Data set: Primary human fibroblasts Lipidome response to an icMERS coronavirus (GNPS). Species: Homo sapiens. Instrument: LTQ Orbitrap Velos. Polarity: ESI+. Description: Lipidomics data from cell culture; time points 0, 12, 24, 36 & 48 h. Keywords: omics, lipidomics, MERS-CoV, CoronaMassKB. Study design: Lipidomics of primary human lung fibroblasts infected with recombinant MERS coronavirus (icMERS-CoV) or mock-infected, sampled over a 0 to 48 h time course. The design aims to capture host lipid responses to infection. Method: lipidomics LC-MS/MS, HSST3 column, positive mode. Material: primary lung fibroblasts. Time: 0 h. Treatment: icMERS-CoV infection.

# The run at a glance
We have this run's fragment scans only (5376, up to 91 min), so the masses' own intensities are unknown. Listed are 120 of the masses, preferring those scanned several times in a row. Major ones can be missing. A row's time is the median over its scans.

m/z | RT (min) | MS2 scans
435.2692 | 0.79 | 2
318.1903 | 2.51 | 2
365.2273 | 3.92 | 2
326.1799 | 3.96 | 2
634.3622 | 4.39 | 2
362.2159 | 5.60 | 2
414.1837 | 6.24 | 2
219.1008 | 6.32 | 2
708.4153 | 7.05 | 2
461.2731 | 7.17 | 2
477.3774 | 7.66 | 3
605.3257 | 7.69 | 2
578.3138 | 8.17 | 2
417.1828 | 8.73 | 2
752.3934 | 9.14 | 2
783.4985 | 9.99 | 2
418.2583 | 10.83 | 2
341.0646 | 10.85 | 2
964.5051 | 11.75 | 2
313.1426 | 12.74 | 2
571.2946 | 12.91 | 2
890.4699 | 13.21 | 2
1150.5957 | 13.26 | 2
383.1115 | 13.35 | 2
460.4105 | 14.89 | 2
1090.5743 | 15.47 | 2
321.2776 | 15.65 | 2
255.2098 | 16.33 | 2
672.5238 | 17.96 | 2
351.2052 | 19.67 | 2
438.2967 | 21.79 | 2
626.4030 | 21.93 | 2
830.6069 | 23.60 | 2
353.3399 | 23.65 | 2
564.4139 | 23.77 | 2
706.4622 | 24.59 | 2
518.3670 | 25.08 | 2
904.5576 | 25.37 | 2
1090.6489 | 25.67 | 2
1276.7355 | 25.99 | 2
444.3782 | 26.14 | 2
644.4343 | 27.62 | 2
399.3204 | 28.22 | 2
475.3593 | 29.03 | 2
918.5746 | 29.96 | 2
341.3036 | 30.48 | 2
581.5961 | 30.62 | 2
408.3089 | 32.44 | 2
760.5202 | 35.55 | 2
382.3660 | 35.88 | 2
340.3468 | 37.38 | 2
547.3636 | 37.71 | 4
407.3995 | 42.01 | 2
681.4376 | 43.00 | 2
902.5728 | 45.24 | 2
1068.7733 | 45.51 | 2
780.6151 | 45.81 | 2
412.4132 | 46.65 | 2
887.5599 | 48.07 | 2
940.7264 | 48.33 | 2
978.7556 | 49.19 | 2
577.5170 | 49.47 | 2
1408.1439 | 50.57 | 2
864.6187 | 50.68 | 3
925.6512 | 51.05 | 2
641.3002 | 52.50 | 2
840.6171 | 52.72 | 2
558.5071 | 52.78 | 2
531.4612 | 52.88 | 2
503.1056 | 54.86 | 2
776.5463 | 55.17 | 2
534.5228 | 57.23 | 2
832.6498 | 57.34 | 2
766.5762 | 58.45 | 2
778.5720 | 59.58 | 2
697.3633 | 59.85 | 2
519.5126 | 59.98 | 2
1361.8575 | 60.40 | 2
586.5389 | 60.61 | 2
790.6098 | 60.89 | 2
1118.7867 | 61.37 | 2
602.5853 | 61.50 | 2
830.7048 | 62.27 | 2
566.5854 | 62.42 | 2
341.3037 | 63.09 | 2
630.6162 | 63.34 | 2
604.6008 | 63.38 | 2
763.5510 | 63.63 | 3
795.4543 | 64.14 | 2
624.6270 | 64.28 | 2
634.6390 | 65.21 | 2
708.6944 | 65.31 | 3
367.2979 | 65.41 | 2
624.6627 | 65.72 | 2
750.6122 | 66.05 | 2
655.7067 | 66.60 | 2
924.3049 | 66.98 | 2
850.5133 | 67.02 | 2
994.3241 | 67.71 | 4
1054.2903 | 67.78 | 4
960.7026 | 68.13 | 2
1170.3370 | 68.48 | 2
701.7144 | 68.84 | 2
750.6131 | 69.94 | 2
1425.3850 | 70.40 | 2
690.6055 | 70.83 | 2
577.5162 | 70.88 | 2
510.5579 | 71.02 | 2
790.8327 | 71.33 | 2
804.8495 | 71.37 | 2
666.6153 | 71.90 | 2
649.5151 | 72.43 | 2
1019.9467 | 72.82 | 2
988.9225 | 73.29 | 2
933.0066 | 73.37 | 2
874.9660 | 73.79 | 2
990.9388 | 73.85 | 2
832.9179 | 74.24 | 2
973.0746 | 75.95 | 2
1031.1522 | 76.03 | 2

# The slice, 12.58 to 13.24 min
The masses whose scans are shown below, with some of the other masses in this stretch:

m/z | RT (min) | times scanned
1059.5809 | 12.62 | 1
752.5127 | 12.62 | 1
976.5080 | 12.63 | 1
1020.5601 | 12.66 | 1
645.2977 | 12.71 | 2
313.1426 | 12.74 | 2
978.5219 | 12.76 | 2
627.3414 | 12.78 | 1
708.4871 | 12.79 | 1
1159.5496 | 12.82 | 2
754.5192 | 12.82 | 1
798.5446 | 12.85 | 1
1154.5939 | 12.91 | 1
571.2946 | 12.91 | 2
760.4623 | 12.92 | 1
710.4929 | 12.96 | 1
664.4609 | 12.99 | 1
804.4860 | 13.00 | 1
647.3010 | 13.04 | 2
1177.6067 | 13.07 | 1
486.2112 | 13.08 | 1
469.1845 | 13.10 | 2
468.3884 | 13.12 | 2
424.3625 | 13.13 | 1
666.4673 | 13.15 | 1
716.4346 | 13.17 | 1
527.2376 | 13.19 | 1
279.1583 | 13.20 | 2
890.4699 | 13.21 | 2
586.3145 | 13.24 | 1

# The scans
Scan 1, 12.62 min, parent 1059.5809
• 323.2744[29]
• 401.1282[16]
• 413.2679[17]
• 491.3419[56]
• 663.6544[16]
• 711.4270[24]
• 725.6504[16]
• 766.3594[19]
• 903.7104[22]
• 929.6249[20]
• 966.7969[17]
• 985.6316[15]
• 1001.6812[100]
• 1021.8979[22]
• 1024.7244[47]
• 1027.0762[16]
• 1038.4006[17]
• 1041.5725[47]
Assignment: Ion formula probably C52H87N2O20+. Another ion of the same compound would help confirm this.

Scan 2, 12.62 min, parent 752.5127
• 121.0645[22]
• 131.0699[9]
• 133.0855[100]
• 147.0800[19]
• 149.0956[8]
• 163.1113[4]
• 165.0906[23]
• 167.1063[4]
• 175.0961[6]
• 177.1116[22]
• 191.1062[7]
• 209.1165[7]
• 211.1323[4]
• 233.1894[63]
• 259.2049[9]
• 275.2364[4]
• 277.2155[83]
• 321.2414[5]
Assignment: [M+NH4]+ of C38H70O13; a weak lead is CC(C)(C)CC(C)(C)c1ccc(OCCOCCOCCOCCOCCOCCOCCOCCOCCOCCOCCOCCO)cc1 or something close to it. Confidence 0.51.
Chance of each structure for C38H70O13 [M+NH4]+:
- CC(C)(C)CC(C)(C)c1ccc(OCCOCCOCCOCCOCCOCCOCCOCCOCCOCCOCCOCCO)cc1 0.32
- CCCCCCCCc1ccc(OCCOCCOCCOCCOCCOCCOCCOCCOCCOCCOCCOCCO)cc1 0.17
- none of these 0.51
Annotated peaks:
- 121.0645 = C8H9O+
- 131.0699 = C6H11O3+
- 133.0855 = C6H13O3+
- 147.0800 = C10H11O+
- 149.0956 = C10H13O+
- 165.0906 = C10H13O2+
- 175.0961 = C8H15O4+
- 177.1116 = C8H17O4+
- 191.1062 = C12H15O2+
- 209.1165 = C12H17O3+
- 233.1894 = C16H25O+
- 259.2049 = C18H27O+
- 275.2364 = C19H31O+
- 277.2155 = C18H29O2+
- 321.2414 = C20H33O3+

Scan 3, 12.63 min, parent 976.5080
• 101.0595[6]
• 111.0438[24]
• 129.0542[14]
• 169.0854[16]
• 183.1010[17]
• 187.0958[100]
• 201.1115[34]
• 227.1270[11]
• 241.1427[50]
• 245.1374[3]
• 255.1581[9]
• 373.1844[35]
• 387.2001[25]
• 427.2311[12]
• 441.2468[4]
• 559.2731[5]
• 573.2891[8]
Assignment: Ion formula probably C47H78NO20+. Confidence 0.89.
Annotated peaks:
- 101.0595 = C5H9O2+
- 111.0438 = C6H7O2+
- 129.0542 = C6H9O3+
- 169.0854 = C9H13O3+
- 183.1010 = C10H15O3+
- 187.0958 = C9H15O4+
- 201.1115 = C10H17O4+
- 227.1270 = C12H19O4+
- 241.1427 = C13H21O4+
- 255.1581 = C14H23O4+
- 373.1844 = C18H29O8+
- 387.2001 = C19H31O8+
- 427.2311 = C22H35O8+
- 441.2468 = C23H37O8+
- 559.2731 = C27H43O12+
- 573.2891 = C28H45O12+

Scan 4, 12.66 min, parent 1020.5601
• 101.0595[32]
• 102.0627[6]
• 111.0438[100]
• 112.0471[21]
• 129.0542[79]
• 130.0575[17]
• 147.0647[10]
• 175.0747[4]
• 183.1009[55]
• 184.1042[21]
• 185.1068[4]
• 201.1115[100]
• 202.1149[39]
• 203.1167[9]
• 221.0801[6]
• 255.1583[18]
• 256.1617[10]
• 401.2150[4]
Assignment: Ion formula probably C50H84NO20+. The selected precursor is its M+2 isotope peak. Confidence 0.73.

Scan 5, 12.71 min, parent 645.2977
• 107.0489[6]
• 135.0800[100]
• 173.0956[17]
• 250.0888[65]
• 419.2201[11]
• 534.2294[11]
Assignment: Small ions: 135.0800 C9H11O+, 107.0489 C7H7O+.

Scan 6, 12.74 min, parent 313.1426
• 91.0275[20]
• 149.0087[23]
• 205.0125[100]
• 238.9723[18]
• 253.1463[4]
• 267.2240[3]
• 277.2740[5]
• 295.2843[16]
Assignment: The ion is C19H21O4+. This scan alone may not settle the call. Some main peaks are unassigned, so the spectrum may be mixed.

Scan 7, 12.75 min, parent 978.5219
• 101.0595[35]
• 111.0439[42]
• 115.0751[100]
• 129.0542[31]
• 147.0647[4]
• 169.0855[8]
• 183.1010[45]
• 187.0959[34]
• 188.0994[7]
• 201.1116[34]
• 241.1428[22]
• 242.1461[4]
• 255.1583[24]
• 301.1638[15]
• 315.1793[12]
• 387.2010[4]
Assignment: Small ions: 129.0542 C6H9O3+, 115.0751 C6H11O2+, 111.0439 C6H7O2+, 101.0595 C5H9O2+.

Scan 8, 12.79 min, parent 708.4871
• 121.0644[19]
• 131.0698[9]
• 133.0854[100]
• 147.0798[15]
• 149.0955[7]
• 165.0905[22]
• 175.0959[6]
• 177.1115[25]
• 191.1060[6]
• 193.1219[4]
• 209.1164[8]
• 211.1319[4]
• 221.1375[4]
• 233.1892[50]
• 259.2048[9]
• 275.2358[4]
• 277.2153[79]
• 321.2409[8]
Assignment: Ion C36H70NO12+, likely [M+NH4]+ of C36H66O12; structure open. Confidence 0.90.
Chance of each structure for C36H66O12 [M+NH4]+:
- Octoxynol-11, CC(C)(C)CC(C)(C)c1ccc(OCCOCCOCCOCCOCCOCCOCCOCCOCCOCCOCCO)cc1 0.33
- CCCCCCCCc1ccc(OCCOCCOCCOCCOCCOCCOCCOCCOCCOCCOCCO)cc1 0.20
- none of these 0.47
Annotated peaks:
- 121.0644 = C8H9O+
- 131.0698 = C6H11O3+
- 133.0854 = C6H13O3+
- 147.0798 = C10H11O+
- 149.0955 = C10H13O+
- 165.0905 = C10H13O2+
- 175.0959 = C8H15O4+
- 177.1115 = C8H17O4+
- 191.1060 = C12H15O2+
- 209.1164 = C12H17O3+
- 221.1375 = C10H21O5+
- 233.1892 = C16H25O+
- 259.2048 = C18H27O+
- 277.2153 = C18H29O2+
- 321.2409 = C20H33O3+

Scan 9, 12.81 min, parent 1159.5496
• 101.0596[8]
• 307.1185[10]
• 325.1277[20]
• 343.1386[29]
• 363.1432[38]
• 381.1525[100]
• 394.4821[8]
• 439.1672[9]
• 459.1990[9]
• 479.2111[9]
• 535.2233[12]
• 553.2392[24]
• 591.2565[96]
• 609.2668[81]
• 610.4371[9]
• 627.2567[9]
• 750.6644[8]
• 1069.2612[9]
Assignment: Ion formula probably C72H80NaO12+. Another ion of the same compound would help confirm this.

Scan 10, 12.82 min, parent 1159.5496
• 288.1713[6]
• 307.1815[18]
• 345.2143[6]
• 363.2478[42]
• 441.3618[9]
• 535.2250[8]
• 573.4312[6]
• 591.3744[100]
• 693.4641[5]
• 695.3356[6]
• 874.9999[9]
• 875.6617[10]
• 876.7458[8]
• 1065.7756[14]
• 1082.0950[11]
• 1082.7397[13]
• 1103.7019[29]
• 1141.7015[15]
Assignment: Ion formula probably C72H80NaO12+. Another ion of the same compound would help confirm this.

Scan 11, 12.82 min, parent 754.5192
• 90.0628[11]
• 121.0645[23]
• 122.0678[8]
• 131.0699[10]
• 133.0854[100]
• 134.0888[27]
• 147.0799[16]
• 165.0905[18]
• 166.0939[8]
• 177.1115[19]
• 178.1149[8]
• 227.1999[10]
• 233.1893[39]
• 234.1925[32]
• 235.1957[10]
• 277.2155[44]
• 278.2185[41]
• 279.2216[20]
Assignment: Ion C38H74NO13+, likely [M+NH4]+ of C38H70O13; structure open. The selected precursor is its M+2 isotope peak. Confidence 0.74.

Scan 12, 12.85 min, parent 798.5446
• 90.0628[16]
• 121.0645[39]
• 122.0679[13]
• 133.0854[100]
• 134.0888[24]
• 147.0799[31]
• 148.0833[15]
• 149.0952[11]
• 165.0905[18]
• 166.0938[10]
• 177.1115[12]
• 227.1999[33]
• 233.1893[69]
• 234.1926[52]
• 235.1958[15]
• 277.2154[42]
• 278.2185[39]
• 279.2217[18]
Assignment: Small ions: 133.0854 C6H13O3+, 121.0645 C8H9O+. Often a marker: 133.0854 (polyethylene glycol unit); isomers are possible.

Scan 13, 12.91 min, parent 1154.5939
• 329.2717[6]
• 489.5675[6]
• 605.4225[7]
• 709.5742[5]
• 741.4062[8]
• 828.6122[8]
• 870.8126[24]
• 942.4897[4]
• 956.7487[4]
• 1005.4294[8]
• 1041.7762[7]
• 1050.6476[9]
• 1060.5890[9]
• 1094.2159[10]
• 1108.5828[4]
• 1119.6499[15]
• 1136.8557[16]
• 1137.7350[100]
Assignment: Ion formula probably C72H84NO12+. Another ion of the same compound would help confirm this. Some main peaks are unassigned, so the spectrum may be mixed.

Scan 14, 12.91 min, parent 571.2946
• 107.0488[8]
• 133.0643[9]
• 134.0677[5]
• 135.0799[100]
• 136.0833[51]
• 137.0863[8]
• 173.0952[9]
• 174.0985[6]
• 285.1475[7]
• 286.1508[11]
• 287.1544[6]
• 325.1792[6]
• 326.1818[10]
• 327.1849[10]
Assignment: Small ions: 135.0799 C9H11O+, 107.0488 C7H7O+.

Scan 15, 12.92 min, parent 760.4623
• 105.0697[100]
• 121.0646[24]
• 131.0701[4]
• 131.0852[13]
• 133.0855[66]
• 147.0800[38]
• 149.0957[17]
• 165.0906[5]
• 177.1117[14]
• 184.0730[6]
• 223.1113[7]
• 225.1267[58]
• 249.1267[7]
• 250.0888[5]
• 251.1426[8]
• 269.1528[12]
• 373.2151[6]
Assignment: Small ions: 149.0957 C10H13O+, 133.0855 C6H13O3+, 131.0852 C10H11+, 121.0646 C8H9O+, 105.0697 C8H9+. Often a marker: 133.0855 (polyethylene glycol unit); isomers are possible.

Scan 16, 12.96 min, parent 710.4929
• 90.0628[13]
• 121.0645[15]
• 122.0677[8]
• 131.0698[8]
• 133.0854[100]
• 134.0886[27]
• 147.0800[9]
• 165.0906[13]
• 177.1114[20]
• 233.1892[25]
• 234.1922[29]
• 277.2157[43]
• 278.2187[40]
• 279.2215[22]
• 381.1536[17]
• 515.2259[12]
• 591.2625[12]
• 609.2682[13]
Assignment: Ion formula probably C36H70NO12+. The selected precursor is its M+2 isotope peak. Confidence 0.63.

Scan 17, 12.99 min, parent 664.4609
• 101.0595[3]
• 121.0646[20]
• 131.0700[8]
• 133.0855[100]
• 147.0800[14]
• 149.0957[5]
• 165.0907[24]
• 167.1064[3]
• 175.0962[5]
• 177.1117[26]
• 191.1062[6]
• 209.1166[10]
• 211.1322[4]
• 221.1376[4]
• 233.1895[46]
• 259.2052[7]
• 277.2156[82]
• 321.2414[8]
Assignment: [M+NH4]+ of C34H62O11; a weak lead is Oxtoxynol-10, CC(C)(C)CC(C)(C)c1ccc(OCCOCCOCCOCCOCCOCCOCCOCCOCCOCCO)cc1 or something close to it. Confidence 0.51. Class: Benzene and substituted derivatives.
Chance of each structure for C34H62O11 [M+NH4]+:
- Oxtoxynol-10, CC(C)(C)CC(C)(C)c1ccc(OCCOCCOCCOCCOCCOCCOCCOCCOCCOCCO)cc1 0.32
- CCCCCCCCc1ccc(OCCOCCOCCOCCOCCOCCOCCOCCOCCOCCO)cc1 0.09
- CCCCCC(C)(C)c1ccc(OCCOCCOCCOCCOCCOCCOCCOCCOCCOCCO)cc1 0.03
- none of these 0.56
Annotated peaks:
- 121.0646 = C8H9O+
- 131.0700 = C6H11O3+
- 133.0855 = C6H13O3+
- 147.0800 = C10H11O+
- 149.0957 = C10H13O+
- 165.0907 = C10H13O2+
- 175.0962 = C8H15O4+
- 177.1117 = C8H17O4+
- 191.1062 = C12H15O2+
- 209.1166 = C12H17O3+
- 233.1895 = C16H25O+
- 259.2052 = C18H27O+
- 277.2156 = C18H29O2+
- 321.2414 = C20H33O3+

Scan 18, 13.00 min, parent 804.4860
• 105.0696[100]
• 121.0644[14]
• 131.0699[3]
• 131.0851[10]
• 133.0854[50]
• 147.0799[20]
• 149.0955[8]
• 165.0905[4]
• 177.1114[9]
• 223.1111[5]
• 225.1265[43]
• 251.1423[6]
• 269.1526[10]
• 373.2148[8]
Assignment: Small ions: 149.0955 C10H13O+, 133.0854 C6H13O3+, 131.0851 C10H11+, 121.0644 C8H9O+, 105.0696 C8H9+. Often a marker: 133.0854 (polyethylene glycol unit); isomers are possible.

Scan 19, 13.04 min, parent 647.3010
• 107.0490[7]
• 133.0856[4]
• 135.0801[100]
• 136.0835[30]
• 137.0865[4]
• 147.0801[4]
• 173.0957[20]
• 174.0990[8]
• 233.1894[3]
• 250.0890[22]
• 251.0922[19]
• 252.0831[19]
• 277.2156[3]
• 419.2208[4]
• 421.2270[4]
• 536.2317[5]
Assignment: Small ions: 135.0801 C9H11O+, 107.0490 C7H7O+.

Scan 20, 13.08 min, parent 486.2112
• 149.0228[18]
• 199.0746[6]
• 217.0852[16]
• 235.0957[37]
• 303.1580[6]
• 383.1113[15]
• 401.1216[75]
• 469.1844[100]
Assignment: Ion C26H32NO8+, likely [M+NH4]+ of C26H28O8; structure open. Confidence 0.79.
Chance of each structure for C26H28O8 [M+NH4]+:
- CC1(C)COC(=O)c2cccc(c2)C(=O)OCC(C)(C)COC(=O)c2cccc(c2)C(=O)OC1 0.17
- CC1(C)COC(=O)c2ccc(cc2)C(=O)OCC(C)(C)COC(=O)c2ccc(cc2)C(=O)OC1 0.16
- O=C1OCCCCCOC(=O)c2ccc(cc2)C(=O)OCCCCCOC(=O)c2ccc1cc2 0.15
- CC1(C)COC(=O)c2ccccc2C(=O)OCC(C)(C)COC(=O)c2ccccc2C(=O)OC1 0.04
- none of these 0.48
Annotated peaks:
- 149.0228 = C8H5O3+
- 199.0746 = C13H11O2+
- 217.0852 = C13H13O3+
- 235.0957 = C13H15O4+
- 303.1580 = C18H23O4+
- 383.1113 = C21H19O7+
- 401.1216 = C21H21O8+ (C5H11N lost)
- 469.1844 = C26H29O8+ (NH3 lost)

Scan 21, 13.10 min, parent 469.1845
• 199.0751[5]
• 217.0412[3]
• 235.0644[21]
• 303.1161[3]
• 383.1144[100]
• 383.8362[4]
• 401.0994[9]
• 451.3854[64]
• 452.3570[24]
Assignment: Comes out with scan 20, and together they fit one molecule, C26H28O8, as [M+NH4]+ there and [M+H]+ here. So this ion is probably C26H29O8+.

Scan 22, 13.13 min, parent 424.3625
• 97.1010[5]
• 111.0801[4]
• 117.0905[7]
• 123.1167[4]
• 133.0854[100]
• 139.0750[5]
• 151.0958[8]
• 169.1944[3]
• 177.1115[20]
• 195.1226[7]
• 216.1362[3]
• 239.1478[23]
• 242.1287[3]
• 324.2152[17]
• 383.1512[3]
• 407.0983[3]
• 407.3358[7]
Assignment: [M+NH4]+ of C22H46O6; probably Laureth-5, CCCCCCCCCCCCOCCOCCOCCOCCOCCO or a near isomer. Confidence 0.87. Class: Organooxygen compounds.
Chance of each structure for C22H46O6 [M+NH4]+:
- Laureth-5, CCCCCCCCCCCCOCCOCCOCCOCCOCCO 0.38
- none of these 0.62
Annotated peaks:
- 97.1010 = C7H13+
- 117.0905 = C6H13O2+
- 139.0750 = C8H11O2+
- 151.0958 = C6H15O4+
- 195.1226 = C8H19O5+
- 239.1478 = C10H23O6+
- 407.3358 = C22H47O6+ (NH3 lost)

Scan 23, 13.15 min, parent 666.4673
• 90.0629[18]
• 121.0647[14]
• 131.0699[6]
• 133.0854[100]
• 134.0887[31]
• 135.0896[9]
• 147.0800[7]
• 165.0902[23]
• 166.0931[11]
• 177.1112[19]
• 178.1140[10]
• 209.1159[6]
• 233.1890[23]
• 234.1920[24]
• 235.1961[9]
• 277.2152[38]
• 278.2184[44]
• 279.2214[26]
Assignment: Ion formula probably C34H66NO11+. The selected precursor is its M+2 isotope peak. Confidence 0.67.

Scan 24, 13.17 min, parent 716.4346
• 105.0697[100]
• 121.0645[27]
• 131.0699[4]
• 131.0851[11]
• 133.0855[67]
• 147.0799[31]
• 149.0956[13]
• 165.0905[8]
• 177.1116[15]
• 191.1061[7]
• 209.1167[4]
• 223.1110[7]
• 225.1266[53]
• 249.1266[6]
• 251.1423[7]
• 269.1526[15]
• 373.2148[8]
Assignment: Ranked ion formulas (unconfirmed): C40H62NO10+, score 0.64. If C40H62NO10+: fragment formulas: 373.2148 C26H29O2+, 269.1526 C18H21O2+, 251.1423 C18H19O+, 249.1266 C18H17O+, 225.1266 C16H17O+, 223.1110 C16H15O+, 191.1061 C12H15O2+, 165.0905 C10H13O2+, 149.0956 C10H13O+, 147.0799 C10H11O+, 131.0851 C10H11+, 121.0645 C8H9O+, 105.0697 C8H9+.

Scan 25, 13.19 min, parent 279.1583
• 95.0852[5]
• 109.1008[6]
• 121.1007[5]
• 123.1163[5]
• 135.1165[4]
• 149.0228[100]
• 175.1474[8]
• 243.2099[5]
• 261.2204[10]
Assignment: Ion C16H23O4+, likely [M+H]+ of C16H22O4; structure open. Confidence 0.94. Class: Benzene and substituted derivatives.
Annotated peaks:
- 95.0852 = C7H11+
- 109.1008 = C8H13+
- 121.1007 = C9H13+
- 123.1163 = C9H15+
- 149.0228 = C8H5O3+
- 175.1474 = C13H19+

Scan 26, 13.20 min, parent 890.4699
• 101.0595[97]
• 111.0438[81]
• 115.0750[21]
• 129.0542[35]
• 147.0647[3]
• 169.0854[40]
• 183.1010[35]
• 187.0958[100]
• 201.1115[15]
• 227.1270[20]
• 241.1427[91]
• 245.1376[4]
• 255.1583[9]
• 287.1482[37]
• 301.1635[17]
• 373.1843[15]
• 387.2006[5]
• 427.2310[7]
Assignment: Ion formula probably C43H72NO18+. Confidence 0.58.
Annotated peaks:
- 101.0595 = C5H9O2+
- 111.0438 = C6H7O2+
- 115.0750 = C6H11O2+
- 129.0542 = C6H9O3+
- 169.0854 = C9H13O3+
- 183.1010 = C10H15O3+
- 187.0958 = C9H15O4+
- 201.1115 = C10H17O4+
- 227.1270 = C12H19O4+
- 241.1427 = C13H21O4+
- 255.1583 = C14H23O4+
- 287.1482 = C14H23O6+
- 301.1635 = C15H25O6+
- 373.1843 = C18H29O8+
- 387.2006 = C19H31O8+
- 427.2310 = C22H35O8+

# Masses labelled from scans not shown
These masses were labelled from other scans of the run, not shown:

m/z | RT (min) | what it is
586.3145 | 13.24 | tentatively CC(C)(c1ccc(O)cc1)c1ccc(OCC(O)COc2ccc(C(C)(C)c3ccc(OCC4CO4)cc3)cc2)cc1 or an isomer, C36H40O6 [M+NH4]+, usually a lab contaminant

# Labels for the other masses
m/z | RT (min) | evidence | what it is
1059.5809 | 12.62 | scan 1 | tentatively C52H87N2O20+
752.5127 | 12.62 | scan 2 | tentatively CC(C)(C)CC(C)(C)c1ccc(OCCOCCOCCOCCOCCOCCOCCOCCOCCOCCOCCOCCO)cc1 or an isomer, C38H70O13 [M+NH4]+, usually a lab contaminant
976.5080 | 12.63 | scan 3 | tentatively C47H78NO20+
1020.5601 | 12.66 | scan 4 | perhaps an isotope peak of C50H84NO20+
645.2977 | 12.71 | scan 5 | not assigned
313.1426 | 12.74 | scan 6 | probably C19H21O4+ (the spectrum may be mixed)
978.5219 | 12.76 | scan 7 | not assigned
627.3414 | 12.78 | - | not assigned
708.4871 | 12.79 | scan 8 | probably C36H66O12 [M+NH4]+
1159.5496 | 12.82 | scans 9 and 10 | tentatively C72H80NaO12+
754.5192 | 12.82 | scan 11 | perhaps an isotope peak of C38H74NO13+
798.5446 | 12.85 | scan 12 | not assigned
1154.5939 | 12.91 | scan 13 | tentatively C72H84NO12+ (the spectrum may be mixed)
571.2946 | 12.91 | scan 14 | not assigned
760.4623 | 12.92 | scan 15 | not assigned
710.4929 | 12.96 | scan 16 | perhaps an isotope peak of C36H70NO12+
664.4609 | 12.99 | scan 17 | tentatively Oxtoxynol-10 or an isomer, C34H62O11 [M+NH4]+, usually a lab contaminant
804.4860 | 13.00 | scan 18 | not assigned
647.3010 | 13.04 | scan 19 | not assigned
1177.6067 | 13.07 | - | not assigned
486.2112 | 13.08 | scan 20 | probably C26H28O8 [M+NH4]+
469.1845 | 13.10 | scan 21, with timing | probably [M+H]+ of the molecule that gives 486.2112 (C26H28O8)
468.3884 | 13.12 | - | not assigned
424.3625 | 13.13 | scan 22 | likely Laureth-5 or an isomer, C22H46O6 [M+NH4]+, usually a lab contaminant
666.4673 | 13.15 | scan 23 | perhaps an isotope peak of C34H66NO11+
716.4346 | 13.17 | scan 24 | not assigned
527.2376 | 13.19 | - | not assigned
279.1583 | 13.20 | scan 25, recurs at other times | probably C16H22O4 [M+H]+ (perhaps background, or a peak's tail)
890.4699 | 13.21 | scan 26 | tentatively C43H72NO18+

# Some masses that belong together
- At 13.08 min, 2 masses probably come from one molecule, C26H28O8: 486.2112 [M+NH4]+ and 469.1845 [M+H]+.